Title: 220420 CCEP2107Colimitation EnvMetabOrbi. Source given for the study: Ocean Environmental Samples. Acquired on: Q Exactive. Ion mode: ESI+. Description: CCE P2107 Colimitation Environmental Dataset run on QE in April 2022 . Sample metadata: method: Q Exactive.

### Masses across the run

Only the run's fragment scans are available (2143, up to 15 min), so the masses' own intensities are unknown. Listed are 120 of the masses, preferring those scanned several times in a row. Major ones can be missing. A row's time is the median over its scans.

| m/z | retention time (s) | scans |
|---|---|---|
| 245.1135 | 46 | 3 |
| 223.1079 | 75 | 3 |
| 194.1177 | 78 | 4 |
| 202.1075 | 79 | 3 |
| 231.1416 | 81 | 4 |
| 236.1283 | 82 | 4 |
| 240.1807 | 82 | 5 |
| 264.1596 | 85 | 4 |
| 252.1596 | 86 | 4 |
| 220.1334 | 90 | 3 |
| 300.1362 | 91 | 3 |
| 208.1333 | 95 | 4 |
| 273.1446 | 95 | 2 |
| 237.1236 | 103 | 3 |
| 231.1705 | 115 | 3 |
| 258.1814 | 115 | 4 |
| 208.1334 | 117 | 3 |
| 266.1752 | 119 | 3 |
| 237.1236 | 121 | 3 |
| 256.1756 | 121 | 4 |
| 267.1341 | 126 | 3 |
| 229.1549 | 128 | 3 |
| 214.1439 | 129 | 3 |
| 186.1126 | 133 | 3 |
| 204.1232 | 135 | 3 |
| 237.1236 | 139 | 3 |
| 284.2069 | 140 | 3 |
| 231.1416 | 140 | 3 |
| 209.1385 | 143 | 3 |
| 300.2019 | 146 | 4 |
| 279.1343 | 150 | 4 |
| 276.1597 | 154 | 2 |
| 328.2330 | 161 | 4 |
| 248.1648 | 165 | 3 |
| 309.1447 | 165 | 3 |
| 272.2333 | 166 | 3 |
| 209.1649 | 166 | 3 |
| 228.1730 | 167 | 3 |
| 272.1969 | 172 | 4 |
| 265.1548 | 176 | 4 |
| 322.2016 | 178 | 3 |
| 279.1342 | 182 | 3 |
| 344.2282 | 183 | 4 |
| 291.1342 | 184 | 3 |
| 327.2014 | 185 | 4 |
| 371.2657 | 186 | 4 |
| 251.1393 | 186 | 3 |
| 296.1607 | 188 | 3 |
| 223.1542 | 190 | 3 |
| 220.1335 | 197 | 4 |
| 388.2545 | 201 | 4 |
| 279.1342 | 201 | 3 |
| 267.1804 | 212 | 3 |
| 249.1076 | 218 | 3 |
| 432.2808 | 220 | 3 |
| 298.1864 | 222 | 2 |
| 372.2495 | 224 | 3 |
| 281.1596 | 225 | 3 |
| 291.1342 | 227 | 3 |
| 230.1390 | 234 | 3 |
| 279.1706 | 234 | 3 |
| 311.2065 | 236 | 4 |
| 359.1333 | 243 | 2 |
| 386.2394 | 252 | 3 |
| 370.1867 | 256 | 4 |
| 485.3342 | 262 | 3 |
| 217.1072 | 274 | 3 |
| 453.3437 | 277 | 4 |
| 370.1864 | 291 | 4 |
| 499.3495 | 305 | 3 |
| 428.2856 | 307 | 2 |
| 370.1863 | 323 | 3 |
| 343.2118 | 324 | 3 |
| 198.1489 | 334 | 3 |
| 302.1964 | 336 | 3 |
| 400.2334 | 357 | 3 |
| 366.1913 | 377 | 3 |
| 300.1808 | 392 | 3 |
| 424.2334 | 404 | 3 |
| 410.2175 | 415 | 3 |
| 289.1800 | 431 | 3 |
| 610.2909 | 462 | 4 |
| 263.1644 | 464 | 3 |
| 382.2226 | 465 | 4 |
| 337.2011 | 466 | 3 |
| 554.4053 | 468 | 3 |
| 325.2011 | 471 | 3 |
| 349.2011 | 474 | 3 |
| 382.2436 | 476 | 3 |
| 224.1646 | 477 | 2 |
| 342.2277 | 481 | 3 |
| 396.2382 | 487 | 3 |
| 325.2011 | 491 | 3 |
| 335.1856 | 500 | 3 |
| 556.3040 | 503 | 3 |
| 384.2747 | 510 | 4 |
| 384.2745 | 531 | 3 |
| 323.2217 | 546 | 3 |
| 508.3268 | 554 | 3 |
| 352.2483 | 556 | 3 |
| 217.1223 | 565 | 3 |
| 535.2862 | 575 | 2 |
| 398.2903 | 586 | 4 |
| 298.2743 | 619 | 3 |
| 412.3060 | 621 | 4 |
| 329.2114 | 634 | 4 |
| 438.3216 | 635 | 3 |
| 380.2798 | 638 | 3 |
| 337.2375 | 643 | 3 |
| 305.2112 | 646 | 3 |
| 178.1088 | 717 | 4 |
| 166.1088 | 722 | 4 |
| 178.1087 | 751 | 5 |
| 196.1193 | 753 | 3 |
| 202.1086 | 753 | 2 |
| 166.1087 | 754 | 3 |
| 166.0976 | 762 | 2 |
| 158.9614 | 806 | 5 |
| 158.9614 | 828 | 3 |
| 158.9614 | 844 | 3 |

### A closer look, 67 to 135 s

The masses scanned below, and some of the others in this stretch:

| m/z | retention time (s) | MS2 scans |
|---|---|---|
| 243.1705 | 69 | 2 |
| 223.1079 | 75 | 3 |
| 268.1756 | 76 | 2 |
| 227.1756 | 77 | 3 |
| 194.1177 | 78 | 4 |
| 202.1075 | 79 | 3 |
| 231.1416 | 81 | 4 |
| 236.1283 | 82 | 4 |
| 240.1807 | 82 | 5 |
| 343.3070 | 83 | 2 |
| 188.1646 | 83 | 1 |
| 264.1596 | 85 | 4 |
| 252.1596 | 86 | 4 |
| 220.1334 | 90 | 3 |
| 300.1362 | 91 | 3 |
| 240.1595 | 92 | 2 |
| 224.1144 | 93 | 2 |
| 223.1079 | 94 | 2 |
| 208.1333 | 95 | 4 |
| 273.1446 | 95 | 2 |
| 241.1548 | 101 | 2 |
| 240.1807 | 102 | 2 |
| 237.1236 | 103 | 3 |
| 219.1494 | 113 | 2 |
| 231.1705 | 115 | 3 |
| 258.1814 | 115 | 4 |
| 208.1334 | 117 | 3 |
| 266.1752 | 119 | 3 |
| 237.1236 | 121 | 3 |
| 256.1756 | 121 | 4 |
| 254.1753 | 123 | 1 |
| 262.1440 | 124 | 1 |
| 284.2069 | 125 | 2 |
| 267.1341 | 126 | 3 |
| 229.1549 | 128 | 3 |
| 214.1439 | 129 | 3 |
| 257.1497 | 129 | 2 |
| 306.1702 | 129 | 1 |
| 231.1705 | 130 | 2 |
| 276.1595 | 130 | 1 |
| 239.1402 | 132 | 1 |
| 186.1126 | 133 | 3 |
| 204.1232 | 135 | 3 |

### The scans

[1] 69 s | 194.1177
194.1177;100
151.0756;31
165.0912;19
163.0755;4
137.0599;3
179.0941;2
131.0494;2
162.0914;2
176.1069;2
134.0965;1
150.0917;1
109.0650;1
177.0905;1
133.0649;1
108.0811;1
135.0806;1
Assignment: Fragments: 165.0912 C10H13O2+, 163.0755 C10H11O2+, 151.0756 C9H11O2+, 137.0599 C8H9O2+. The ion is C11H16NO2+. Likely class: Tetrahydroisoquinolines.

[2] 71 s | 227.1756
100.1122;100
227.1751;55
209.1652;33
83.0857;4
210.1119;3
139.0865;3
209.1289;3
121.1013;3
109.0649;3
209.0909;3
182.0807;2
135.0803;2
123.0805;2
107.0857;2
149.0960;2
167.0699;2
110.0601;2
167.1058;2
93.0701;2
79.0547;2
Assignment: Fragment formulas: 209.1652 C12H21N2O+, 100.1122 C6H14N+. The ion is C12H23N2O2+.

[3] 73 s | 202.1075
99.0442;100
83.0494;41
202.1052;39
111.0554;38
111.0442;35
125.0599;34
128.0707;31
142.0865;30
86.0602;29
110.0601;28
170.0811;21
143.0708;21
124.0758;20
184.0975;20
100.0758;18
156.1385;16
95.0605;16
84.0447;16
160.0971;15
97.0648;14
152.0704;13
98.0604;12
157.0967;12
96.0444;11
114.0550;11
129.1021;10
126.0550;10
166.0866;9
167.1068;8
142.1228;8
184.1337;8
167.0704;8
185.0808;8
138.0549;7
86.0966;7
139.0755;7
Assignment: Assigned product ions: 111.0442 C6H7O2+, 99.0442 C5H7O2+, 83.0494 C5H7O+. The ion is C9H16NO4+.

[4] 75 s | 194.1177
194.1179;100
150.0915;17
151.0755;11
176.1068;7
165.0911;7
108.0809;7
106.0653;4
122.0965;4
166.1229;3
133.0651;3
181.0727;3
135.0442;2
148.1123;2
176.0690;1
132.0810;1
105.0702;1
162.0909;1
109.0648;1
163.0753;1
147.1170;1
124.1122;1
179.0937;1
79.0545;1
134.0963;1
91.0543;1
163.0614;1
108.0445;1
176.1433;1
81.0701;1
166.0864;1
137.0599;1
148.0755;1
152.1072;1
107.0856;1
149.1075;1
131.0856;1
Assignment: Peaks explained: 176.1068 C11H14NO+, 165.0911 C10H13O2+, 151.0755 C9H11O2+, 150.0915 C9H12NO+, 108.0809 C7H10N+, 106.0653 C7H8N+. The ion is C11H16NO2+.

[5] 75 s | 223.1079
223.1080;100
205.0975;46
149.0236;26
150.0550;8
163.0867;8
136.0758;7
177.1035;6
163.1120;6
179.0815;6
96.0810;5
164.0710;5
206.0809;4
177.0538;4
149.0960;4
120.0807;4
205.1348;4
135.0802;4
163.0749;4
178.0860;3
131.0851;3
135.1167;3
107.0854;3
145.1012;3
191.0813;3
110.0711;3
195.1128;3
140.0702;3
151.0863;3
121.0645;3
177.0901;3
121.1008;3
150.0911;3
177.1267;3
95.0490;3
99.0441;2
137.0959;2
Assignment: Assigned ions: 205.0975 C11H13N2O2+, 179.0815 C9H11N2O2+, 163.0867 C9H11N2O+, 150.0550 C8H8NO2+, 149.0236 C8H5O3+, 136.0758 C8H10NO+. The ion is C11H15N2O3+.

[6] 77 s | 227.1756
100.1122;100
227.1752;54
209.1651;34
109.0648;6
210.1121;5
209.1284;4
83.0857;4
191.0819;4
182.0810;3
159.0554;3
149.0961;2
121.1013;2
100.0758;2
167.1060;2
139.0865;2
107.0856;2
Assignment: The ion is C12H23N2O2+.

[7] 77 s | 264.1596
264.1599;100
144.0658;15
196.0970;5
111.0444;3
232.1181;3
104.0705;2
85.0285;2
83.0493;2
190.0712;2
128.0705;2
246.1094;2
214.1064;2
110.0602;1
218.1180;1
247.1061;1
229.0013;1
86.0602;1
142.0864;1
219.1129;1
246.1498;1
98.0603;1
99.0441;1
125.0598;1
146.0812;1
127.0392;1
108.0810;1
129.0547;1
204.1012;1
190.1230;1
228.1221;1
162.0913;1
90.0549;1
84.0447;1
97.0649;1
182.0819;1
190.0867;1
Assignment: Peaks explained: 196.0970 C10H14NO3+, 144.0658 C6H10NO3+. The ion is C15H22NO3+.

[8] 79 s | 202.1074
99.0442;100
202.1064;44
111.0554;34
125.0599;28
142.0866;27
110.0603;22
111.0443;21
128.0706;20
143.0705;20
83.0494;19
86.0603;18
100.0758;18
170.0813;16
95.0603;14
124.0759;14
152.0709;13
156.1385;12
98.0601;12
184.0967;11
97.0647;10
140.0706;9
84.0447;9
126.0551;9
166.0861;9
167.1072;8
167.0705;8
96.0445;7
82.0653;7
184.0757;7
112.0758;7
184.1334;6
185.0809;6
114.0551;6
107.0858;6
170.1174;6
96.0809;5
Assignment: The ion is C9H16NO4+.

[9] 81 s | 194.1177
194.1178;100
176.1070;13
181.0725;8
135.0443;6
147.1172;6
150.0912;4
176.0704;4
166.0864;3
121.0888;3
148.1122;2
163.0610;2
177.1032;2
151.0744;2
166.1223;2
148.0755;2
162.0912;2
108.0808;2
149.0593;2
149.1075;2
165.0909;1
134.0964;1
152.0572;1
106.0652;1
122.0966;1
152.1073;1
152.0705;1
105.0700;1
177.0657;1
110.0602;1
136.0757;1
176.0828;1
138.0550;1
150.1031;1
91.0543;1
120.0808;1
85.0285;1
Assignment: Peaks explained: 176.1070 C11H14NO+, 135.0443 C8H7O2+. The ion is C11H16NO2+.

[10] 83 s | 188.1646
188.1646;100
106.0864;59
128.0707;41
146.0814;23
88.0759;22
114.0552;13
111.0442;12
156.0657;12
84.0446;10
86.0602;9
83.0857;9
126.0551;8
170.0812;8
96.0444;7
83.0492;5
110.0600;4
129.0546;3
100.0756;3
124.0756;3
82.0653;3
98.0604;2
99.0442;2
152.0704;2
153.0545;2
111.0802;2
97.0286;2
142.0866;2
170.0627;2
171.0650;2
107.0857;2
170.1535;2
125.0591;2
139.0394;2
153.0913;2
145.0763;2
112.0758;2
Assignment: Peaks explained: 106.0864 C4H12NO2+, 88.0759 C4H10NO+, 84.0446 C4H6NO+. Ion C10H22NO2+, likely [M+H]+ of C10H21NO2; structure open.

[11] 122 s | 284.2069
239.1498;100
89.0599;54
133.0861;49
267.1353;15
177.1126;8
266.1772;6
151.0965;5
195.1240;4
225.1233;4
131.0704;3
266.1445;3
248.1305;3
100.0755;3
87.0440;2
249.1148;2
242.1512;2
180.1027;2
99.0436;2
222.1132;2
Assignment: Mass differences fit C2H7N to 239.1498. Assigned product ions: 239.1498 C10H23O6+, 89.0599 C4H9O2+. Ion C12H30NO6+, likely [M+NH4]+ of C12H26O6; structure open. Likely class: Organooxygen compounds.
Structure candidates for C12H26O6 [M+NH4]+, most likely first:
  3,6,9,12,15-Pentaoxaheptadecan-1-ol, CCOCCOCCOCCOCCOCCO 41%
  something else 59%

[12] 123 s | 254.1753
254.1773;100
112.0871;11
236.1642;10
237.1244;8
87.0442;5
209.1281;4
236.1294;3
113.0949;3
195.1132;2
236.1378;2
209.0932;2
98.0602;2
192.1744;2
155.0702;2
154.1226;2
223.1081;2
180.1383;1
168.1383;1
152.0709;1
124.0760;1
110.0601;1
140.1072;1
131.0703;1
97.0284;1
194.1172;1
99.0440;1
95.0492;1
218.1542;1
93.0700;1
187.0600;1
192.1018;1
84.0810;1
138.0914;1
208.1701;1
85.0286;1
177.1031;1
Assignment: Mass differences fit H2O to 236.1642, 2 H2O to 218.1542. Fragments with one fitting formula: 168.1383 C10H18NO+, 155.0702 C8H11O3+, 154.1226 C9H16NO+, 98.0602 C5H8NO+, 87.0442 C4H7O2+. No confident formula. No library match.

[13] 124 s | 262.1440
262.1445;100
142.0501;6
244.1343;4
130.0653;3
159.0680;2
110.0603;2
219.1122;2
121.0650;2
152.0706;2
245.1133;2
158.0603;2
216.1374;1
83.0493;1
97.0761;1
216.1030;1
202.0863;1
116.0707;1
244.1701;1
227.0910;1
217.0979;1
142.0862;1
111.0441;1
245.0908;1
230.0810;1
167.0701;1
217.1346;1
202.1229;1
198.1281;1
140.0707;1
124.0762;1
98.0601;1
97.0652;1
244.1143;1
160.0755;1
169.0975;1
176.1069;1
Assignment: Mass differences fit H2O to 244.1343, C2H6O to 216.1030, C2H4O2 to 202.1229, CH2O2 + H2O to 198.1281. Assigned product ions: 244.1343 C15H18NO2+, 142.0501 C6H8NO3+, 130.0653 C9H8N+. Ion C15H20NO3+, likely [M+H]+ of C15H19NO3; structure open.

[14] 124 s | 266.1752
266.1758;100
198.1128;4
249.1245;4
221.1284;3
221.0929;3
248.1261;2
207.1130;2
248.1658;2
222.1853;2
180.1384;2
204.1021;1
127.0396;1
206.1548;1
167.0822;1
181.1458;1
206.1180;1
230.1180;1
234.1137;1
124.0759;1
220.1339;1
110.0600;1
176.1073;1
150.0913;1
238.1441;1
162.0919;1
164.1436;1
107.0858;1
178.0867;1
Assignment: Mass differences fit H2O to 248.1658, CO2 to 222.1853, C2H4O2 to 206.1548, C5H8 to 198.1128. Tentative composition C15H24NO3+.

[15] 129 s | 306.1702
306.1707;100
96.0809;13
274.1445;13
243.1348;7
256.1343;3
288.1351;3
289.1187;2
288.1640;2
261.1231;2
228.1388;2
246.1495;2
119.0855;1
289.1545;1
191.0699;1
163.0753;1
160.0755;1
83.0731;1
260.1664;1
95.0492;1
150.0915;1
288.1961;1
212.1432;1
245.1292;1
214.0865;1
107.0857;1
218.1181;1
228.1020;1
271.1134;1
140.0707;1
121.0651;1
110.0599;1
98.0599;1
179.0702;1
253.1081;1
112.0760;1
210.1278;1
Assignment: Mass differences fit CH4O to 274.1445, C2H4O2 to 246.1495. Assigned ions: 274.1445 C16H20NO3+, 96.0809 C6H10N+. Ion C17H24NO4+, likely [M+H]+ of C17H23NO4; structure open.
Structure candidates for C17H23NO4 [M+H]+, most likely first:
  COC1CC=C2CCN3CCCC4(O)COC(=O)C=C4C23C1 18%
  something else 82%

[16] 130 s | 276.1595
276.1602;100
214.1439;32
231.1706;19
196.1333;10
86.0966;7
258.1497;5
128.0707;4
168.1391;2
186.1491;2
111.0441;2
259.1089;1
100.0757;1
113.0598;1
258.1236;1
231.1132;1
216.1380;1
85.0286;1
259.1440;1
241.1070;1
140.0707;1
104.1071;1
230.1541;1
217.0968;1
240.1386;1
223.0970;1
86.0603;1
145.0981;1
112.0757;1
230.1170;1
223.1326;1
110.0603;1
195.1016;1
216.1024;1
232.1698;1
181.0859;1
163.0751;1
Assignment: Mass differences fit H2O to 258.1497. Assigned ions: 258.1497 C16H20NO2+, 196.1333 C11H18NO2+, 86.0966 C5H12N+. Tentative composition C16H22NO3+.

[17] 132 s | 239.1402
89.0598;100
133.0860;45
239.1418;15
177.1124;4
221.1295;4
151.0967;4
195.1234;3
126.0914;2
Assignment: Ion C12H19N2O3+, likely [M+H]+ of C12H18N2O3; structure open.
Structure candidates for C12H18N2O3 [M+H]+, most likely first:
  Secobarbital, C=CCC1(C(C)CCC)C(O)=NC(=O)N=C1O 15%
  something else 85%

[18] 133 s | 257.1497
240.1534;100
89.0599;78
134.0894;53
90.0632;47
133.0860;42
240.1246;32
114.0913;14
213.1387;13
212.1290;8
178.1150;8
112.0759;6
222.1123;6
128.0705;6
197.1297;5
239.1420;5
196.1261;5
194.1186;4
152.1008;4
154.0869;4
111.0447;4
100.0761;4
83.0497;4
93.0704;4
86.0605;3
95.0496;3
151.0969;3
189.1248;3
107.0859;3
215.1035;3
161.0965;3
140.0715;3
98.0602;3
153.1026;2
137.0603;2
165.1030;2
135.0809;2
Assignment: The ion is C12H21N2O4+. Another ion of the same compound would help confirm this.

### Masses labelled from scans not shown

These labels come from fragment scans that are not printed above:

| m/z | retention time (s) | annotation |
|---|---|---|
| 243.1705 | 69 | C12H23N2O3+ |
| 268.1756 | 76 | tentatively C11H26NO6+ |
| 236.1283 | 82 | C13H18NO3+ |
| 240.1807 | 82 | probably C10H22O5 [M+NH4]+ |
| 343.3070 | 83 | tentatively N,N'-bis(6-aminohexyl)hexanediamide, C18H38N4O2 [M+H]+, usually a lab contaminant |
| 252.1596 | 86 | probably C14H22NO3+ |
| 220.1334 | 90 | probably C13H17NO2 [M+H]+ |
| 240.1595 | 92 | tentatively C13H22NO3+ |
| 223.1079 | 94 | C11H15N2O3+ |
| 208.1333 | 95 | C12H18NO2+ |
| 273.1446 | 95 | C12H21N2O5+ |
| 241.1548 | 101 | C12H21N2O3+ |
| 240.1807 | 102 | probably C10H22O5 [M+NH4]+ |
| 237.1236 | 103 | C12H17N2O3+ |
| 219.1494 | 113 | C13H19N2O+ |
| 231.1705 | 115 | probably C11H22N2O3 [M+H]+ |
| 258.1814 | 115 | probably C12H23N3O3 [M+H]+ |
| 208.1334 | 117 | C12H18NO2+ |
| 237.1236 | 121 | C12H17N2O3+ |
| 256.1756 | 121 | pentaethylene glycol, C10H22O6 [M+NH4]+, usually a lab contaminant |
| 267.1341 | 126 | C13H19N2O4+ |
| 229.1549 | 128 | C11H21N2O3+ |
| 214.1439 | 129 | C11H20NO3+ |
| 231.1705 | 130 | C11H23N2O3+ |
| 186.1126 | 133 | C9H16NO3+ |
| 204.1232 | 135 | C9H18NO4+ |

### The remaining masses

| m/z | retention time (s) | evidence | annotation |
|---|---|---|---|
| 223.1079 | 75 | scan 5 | C11H15N2O3+ |
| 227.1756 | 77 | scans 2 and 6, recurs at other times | C12H23N2O2+ (perhaps background, or a peak's tail) |
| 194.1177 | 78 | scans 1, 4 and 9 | C11H16NO2+ |
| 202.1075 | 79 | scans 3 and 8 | C9H16NO4+ |
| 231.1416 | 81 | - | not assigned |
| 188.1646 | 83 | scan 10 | probably C10H21NO2 [M+H]+ |
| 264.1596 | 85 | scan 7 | C15H22NO3+ |
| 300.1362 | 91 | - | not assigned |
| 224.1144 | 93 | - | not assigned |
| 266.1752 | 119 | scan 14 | tentatively C15H24NO3+ |
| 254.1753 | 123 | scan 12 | not assigned |
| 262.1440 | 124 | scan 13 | probably C15H19NO3 [M+H]+ |
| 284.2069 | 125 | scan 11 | probably C12H26O6 [M+NH4]+ |
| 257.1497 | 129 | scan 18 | probably C12H21N2O4+ |
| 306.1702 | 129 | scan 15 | probably C17H23NO4 [M+H]+ |
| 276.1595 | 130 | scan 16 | tentatively C16H22NO3+ |
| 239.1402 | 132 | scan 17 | probably C12H18N2O3 [M+H]+ |